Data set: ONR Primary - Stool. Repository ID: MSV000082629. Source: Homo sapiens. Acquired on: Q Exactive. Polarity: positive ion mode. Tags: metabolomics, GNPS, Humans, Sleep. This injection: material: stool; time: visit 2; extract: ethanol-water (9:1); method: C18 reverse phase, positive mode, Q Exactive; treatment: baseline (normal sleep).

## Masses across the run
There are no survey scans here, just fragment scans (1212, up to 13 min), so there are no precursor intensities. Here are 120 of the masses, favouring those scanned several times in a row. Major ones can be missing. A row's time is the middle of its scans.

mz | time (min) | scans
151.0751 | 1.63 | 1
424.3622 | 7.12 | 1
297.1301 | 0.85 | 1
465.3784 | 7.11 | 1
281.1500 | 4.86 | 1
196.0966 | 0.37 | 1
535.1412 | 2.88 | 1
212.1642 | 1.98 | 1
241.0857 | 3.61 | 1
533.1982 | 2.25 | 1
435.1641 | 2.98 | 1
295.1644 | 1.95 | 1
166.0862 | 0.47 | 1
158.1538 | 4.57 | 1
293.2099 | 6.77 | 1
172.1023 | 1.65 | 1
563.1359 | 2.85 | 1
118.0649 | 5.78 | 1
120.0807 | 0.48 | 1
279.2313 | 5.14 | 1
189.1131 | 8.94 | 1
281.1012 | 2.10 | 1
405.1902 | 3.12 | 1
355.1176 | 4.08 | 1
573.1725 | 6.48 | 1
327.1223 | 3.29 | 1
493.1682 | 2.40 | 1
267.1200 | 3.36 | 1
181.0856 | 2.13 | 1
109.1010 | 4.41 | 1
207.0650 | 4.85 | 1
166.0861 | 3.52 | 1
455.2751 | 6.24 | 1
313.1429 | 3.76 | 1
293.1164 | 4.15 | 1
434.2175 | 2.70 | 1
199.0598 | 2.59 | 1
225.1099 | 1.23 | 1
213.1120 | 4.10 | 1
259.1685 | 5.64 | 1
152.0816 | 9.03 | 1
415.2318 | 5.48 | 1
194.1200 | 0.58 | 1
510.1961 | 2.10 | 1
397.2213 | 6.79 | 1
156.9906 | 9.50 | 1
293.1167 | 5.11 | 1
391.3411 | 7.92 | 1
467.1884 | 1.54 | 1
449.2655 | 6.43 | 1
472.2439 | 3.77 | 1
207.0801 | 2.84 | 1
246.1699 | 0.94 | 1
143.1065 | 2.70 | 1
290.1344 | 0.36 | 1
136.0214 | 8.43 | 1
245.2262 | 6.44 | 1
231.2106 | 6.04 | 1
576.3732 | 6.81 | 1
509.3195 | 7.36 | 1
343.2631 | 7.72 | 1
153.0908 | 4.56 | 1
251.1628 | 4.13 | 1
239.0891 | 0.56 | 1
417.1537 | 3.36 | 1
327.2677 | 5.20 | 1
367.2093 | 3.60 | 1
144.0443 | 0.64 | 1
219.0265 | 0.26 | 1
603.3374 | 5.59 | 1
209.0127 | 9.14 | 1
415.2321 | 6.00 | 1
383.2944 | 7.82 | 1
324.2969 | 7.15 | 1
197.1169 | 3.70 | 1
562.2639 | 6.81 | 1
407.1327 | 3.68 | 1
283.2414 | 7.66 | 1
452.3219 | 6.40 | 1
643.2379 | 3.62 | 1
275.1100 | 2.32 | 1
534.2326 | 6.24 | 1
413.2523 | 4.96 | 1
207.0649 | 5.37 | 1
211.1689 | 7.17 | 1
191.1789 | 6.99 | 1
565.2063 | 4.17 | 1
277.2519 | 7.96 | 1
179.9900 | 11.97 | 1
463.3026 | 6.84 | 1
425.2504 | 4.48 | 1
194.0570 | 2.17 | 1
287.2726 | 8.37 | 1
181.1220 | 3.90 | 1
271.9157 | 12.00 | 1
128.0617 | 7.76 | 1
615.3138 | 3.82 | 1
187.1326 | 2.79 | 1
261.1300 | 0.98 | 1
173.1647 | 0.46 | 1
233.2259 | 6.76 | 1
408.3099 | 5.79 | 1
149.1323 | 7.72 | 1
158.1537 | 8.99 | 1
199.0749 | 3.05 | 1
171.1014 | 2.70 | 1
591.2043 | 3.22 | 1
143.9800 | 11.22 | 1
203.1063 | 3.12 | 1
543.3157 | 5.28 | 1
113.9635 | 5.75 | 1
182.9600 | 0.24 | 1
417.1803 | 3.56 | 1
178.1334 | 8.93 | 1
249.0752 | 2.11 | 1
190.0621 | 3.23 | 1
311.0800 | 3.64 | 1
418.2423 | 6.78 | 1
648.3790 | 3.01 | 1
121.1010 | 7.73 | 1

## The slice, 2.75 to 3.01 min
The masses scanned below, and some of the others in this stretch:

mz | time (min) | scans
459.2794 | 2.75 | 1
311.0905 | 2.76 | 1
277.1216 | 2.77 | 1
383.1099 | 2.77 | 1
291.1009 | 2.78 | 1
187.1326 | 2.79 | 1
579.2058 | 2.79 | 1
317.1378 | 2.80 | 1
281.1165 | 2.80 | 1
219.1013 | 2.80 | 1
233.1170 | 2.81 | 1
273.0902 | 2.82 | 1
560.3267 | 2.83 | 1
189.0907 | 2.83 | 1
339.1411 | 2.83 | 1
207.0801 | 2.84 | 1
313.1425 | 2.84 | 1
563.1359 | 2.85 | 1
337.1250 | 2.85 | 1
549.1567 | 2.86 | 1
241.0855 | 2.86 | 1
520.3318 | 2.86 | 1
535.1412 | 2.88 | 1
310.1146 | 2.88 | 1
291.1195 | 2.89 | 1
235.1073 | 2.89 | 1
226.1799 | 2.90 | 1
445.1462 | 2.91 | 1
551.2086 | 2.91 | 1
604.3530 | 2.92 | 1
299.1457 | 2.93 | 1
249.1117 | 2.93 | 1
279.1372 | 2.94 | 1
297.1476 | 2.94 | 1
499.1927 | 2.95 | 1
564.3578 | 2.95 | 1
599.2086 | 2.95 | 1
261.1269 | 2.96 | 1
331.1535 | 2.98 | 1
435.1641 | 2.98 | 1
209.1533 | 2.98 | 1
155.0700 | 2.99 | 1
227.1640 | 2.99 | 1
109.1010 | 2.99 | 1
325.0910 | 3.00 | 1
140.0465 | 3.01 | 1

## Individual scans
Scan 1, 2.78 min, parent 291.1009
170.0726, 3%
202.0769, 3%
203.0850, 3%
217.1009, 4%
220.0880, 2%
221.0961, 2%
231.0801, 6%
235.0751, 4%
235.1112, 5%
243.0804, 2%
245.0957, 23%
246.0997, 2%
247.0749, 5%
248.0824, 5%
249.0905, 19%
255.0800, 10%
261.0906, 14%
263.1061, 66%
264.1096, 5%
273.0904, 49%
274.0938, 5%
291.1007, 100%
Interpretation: Composition C19H15O3+; not identified further. Estimated probability 1.00.

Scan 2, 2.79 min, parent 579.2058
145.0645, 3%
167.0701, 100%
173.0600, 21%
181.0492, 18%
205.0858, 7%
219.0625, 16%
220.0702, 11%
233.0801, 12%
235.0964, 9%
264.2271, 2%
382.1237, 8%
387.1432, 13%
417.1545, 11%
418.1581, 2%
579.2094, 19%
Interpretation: Composition C28H35O13+; not identified further. Estimated probability 1.00. Class: Lignan glycosides.
Possible structures for C28H36O14 [M+H-H2O]+ (probability): COc1cc(C2OCC3(OC4OC(CO)C(O)C(O)C4O)C(c4cc(OC)c(O)c(OC)c4)OCC23)cc(OC)c1O, p=15% | other, p=85%

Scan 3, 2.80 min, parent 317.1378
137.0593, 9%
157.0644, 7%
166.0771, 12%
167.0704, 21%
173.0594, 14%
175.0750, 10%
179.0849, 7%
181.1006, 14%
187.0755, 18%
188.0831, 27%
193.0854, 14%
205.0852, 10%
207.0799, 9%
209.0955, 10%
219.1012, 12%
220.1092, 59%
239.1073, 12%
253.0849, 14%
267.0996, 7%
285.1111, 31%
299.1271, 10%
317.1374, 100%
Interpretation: Composition C18H21O5+; not identified further. Estimated probability 1.00.

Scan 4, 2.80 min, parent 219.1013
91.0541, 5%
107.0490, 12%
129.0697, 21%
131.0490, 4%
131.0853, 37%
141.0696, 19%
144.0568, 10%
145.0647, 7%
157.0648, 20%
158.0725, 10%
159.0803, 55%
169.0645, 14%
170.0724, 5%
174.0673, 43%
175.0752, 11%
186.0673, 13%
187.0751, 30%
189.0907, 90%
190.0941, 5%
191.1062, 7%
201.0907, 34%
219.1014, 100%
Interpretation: Assigned product ions: 189.0907 C12H13O2+, 159.0803 C11H11O+. Composition C13H15O3+; not identified further. Estimated probability 1.00.

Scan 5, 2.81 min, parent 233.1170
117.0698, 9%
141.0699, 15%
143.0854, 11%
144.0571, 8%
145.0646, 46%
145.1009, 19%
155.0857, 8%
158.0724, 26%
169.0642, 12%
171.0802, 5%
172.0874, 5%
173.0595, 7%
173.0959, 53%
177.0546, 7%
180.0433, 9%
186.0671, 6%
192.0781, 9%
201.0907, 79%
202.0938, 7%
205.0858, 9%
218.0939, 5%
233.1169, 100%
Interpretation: Composition C14H17O3+; not identified further. Estimated probability 1.00.

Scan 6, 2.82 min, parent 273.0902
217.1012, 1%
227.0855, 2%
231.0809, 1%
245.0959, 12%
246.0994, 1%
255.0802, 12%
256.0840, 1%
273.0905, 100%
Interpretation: Assigned ions: 255.0802 C19H11O+, 245.0959 C18H13O+, 231.0809 C17H11O+, 227.0855 C18H11+, 217.1012 C17H13+. Composition C19H13O2+; not identified further. Estimated probability 0.99.

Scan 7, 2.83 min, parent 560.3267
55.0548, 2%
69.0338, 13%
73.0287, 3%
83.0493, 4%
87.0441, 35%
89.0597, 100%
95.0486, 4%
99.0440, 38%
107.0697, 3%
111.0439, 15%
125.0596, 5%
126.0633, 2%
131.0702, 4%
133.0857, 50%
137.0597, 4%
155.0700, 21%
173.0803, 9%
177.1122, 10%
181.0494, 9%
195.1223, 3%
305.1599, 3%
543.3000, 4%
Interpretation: Ion C24H50NO13+, likely [M+NH4]+ of C24H46O13; structure open. Estimated probability 0.97.

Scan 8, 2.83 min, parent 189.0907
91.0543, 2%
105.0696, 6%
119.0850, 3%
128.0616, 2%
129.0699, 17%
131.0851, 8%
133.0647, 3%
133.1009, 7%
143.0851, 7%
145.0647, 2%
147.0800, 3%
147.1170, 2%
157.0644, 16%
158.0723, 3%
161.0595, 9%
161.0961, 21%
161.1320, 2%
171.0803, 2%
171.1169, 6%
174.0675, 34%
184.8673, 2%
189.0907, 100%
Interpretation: Composition C12H13O2+; not identified further. Estimated probability 1.00.

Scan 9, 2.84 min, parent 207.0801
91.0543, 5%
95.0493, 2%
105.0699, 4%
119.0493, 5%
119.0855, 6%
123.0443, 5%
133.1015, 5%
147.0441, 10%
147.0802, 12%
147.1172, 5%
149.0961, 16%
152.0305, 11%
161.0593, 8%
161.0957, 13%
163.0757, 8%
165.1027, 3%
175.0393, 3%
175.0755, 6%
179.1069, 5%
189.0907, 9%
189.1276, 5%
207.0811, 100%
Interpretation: Composition C15H11O+; not identified further. This ion alone may not settle the call.

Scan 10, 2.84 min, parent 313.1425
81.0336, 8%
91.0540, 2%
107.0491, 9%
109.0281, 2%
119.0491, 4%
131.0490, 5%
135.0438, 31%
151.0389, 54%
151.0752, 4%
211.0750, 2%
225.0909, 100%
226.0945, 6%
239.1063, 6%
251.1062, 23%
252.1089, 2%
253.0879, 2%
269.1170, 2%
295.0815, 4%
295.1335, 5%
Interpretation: Composition C19H21O4+; not identified further. Estimated probability 1.00. Class: Diarylheptanoids.

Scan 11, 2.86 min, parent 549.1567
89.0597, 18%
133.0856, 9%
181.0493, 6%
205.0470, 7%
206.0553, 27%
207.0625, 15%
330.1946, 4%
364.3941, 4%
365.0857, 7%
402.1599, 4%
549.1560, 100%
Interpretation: Ion C24H30NaO13+, likely [M+Na]+ of C24H30O13; structure open. Estimated probability 0.96.
Possible structures for C24H30O13 [M+Na]+ (probability): COc1cc(C(=O)OCC2OC(Oc3c(OC)cc(CO)cc3OC)C(O)C(O)C2O)cc(OC)c1O (in silico), p=16% | COc1cc(C(=O)OCC2OC(Oc3cc(OC)c(OC)c(OC)c3)C(O)C(O)C2O)cc(OC)c1O, p=7% | COc1cc(OC)c(OC2OC(COC(=O)c3cc(OC)c(O)c(OC)c3)C(O)C(O)C2O)c(OC)c1 (in silico), p=3% | other, p=74%

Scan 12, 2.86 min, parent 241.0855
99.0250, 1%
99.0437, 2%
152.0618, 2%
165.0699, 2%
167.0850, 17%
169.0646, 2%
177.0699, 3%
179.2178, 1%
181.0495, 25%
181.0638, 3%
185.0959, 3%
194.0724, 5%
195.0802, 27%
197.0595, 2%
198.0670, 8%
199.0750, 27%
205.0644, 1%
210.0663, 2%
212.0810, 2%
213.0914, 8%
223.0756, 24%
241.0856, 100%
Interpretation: Composition C15H13O3+; not identified further. Estimated probability 1.00.
Possible structures (probability): Flavidin, Oc1cc2c3c(c1)COc1cc(O)cc(c1-3)CC2 as [M+H]+, p=19% | 1-phenyl-3,4-dihydro-1H-isochromene-5,8-dione, O=C1C=CC(=O)C2=C1CCOC2c1ccccc1 as [M+H]+, p=7% | Beijinchrome D, CC(=O)c1c(O)cc2cccc3c2c1CC(C)(O)O3 as [M+H-H2O]+, p=6% | Chrysophanol-9-anthrone, Cc1cc(O)c2c(c1)Cc1cccc(O)c1C2=O as [M+H]+, p=5% | other, p=63%

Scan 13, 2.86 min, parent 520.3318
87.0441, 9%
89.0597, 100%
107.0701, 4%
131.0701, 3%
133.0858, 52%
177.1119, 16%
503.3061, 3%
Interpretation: Losses: H3N (ammonia) to 503.3061. [M+NH4]+, C22H46O12, OCCOCCOCCOCCOCCOCCOCCOCCOCCOCCOCCO, undecaethylene glycol [level 2]. (Organooxygen compounds)

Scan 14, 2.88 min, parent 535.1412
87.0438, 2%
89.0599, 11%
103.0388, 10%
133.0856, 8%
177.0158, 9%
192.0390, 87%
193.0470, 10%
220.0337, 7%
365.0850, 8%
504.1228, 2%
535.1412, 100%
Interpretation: Ion C23H28NaO13+, likely [M+Na]+ of C23H28O13; structure open. Estimated probability 0.99. Class: Tannins.
Possible structures for C23H28O13 [M+Na]+ (probability): COc1cc(OC2OC(COC(=O)c3cc(OC)c(O)c(OC)c3)C(O)C(O)C2O)cc(OC)c1O (in silico), p=15% | COc1cc(C(=O)OCC2OC(Oc3c(OC)cc(O)cc3OC)C(O)C(O)C2O)cc(OC)c1O, p=13% | COc1cc(C(=O)OCC2OC(Oc3cc(O)c(OC)c(OC)c3)C(O)C(O)C2O)cc(OC)c1O, p=9% | other, p=63%

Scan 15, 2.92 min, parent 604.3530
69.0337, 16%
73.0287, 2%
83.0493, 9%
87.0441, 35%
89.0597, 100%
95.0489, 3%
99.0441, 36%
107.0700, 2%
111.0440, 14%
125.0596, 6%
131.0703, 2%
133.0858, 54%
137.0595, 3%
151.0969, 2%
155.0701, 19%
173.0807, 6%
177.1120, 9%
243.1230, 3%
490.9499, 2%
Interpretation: Assigned product ions: 133.0858 C6H13O3+, 99.0441 C5H7O2+, 89.0597 C4H9O2+. Ion C26H54NO14+, likely [M+NH4]+ of C26H50O14; structure open. Estimated probability 0.94.

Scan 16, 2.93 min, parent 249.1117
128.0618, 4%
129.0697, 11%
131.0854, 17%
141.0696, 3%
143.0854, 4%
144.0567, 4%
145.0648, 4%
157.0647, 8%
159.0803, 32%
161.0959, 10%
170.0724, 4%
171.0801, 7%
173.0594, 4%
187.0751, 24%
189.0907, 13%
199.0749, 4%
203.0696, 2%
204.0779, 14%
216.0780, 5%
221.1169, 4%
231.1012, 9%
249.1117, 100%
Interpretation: Composition C14H17O4+; not identified further. Estimated probability 1.00.

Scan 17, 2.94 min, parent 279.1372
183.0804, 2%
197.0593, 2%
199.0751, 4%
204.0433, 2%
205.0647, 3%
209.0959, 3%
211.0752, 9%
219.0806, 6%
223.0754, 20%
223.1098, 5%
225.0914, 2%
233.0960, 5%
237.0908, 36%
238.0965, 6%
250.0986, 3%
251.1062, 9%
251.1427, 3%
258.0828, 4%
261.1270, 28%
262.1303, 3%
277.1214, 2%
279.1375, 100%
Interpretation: Fragments: 261.1270 C19H17O+, 237.0908 C16H13O2+. Composition C19H19O2+; not identified further. Estimated probability 1.00.

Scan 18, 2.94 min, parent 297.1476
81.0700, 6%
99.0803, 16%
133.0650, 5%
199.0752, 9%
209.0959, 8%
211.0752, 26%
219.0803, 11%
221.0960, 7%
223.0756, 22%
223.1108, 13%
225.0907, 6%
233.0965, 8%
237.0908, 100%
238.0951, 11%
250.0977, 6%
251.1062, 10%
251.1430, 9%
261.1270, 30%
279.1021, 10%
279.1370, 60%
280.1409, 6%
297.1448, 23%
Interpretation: Peaks explained: 279.1370 C19H19O2+, 261.1270 C19H17O+, 237.0908 C16H13O2+. Composition C19H21O3+; not identified further. Estimated probability 1.00.

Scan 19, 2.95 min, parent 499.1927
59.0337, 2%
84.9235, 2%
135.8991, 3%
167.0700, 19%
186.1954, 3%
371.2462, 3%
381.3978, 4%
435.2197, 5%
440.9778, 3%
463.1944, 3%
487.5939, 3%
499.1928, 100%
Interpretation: Best ion formula, uncertain: C25H32NaO9+. May be an in-source fragment.

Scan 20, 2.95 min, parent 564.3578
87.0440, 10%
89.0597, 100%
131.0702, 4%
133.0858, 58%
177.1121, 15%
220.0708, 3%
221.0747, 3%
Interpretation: C24H50O13, [M+NH4]+: dodecaethylene glycol or an isomer (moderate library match). OCCOCCOCCOCCOCCOCCOCCOCCOCCOCCOCCOCCO

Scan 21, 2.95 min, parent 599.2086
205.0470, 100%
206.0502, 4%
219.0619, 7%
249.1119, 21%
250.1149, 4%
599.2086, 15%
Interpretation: Ion C29H36NaO12+, likely [M+Na]+ of C29H36O12; structure open. Estimated probability 0.99.

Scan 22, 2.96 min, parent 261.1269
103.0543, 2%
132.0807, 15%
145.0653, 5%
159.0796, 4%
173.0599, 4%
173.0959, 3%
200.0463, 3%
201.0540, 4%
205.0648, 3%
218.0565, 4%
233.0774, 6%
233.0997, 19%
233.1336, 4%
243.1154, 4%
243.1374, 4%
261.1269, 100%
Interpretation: Mass differences fit C4H8 to 205.0648. Composition C19H17O+; not identified further. This ion alone may not settle the call.

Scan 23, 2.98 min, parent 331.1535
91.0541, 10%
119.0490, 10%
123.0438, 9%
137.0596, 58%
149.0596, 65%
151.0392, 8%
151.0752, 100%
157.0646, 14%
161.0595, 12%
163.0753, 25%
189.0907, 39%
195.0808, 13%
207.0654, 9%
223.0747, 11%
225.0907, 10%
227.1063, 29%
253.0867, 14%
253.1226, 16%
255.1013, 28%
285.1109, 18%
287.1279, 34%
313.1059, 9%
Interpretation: Composition C19H23O5+; not identified further. Estimated probability 1.00.

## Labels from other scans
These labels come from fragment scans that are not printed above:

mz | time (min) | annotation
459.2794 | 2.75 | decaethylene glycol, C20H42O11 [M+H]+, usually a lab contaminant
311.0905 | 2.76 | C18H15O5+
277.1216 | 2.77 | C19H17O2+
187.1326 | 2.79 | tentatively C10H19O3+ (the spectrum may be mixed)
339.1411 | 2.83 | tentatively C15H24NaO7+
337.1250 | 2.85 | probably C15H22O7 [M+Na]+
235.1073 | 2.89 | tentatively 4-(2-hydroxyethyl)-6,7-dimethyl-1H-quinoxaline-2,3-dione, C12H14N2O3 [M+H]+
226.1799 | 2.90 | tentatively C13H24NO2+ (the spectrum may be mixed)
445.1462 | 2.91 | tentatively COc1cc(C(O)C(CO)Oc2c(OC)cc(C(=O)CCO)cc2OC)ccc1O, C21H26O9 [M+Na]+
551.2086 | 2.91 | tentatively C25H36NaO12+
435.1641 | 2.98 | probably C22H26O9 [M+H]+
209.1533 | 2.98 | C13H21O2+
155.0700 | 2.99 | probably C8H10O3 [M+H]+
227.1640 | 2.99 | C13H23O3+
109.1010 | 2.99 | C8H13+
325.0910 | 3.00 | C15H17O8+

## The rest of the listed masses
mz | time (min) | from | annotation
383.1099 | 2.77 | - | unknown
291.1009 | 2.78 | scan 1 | C19H15O3+
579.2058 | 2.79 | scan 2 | C28H35O13+
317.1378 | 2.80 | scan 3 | C18H21O5+
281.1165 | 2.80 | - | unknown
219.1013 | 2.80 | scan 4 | C13H15O3+
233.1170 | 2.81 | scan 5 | C14H17O3+
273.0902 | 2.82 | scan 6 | C19H13O2+
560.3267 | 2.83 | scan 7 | probably C24H46O13 [M+NH4]+, in a PEG-type series, so probably a contaminant
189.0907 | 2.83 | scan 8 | C12H13O2+
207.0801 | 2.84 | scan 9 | probably C15H11O+
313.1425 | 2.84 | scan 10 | C19H21O4+
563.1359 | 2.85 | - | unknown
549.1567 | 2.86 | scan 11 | probably C24H30O13 [M+Na]+
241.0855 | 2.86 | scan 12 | C15H13O3+
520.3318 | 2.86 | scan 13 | putatively undecaethylene glycol, C22H46O12 [M+NH4]+, usually a lab contaminant
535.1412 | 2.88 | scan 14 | probably C23H28O13 [M+Na]+
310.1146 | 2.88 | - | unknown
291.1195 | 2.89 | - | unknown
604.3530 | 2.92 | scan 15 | probably C26H50O14 [M+NH4]+, in a PEG-type series, so probably a contaminant
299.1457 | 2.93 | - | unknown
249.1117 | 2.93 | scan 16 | C14H17O4+
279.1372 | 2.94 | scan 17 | C19H19O2+
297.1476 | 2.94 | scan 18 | C19H21O3+
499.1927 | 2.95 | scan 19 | tentatively C25H32NaO9+
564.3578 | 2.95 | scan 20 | tentatively dodecaethylene glycol or an isomer, C24H50O13 [M+NH4]+, usually a lab contaminant
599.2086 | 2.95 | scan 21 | probably C29H36O12 [M+Na]+
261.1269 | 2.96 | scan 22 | probably C19H17O+
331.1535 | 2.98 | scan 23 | C19H23O5+
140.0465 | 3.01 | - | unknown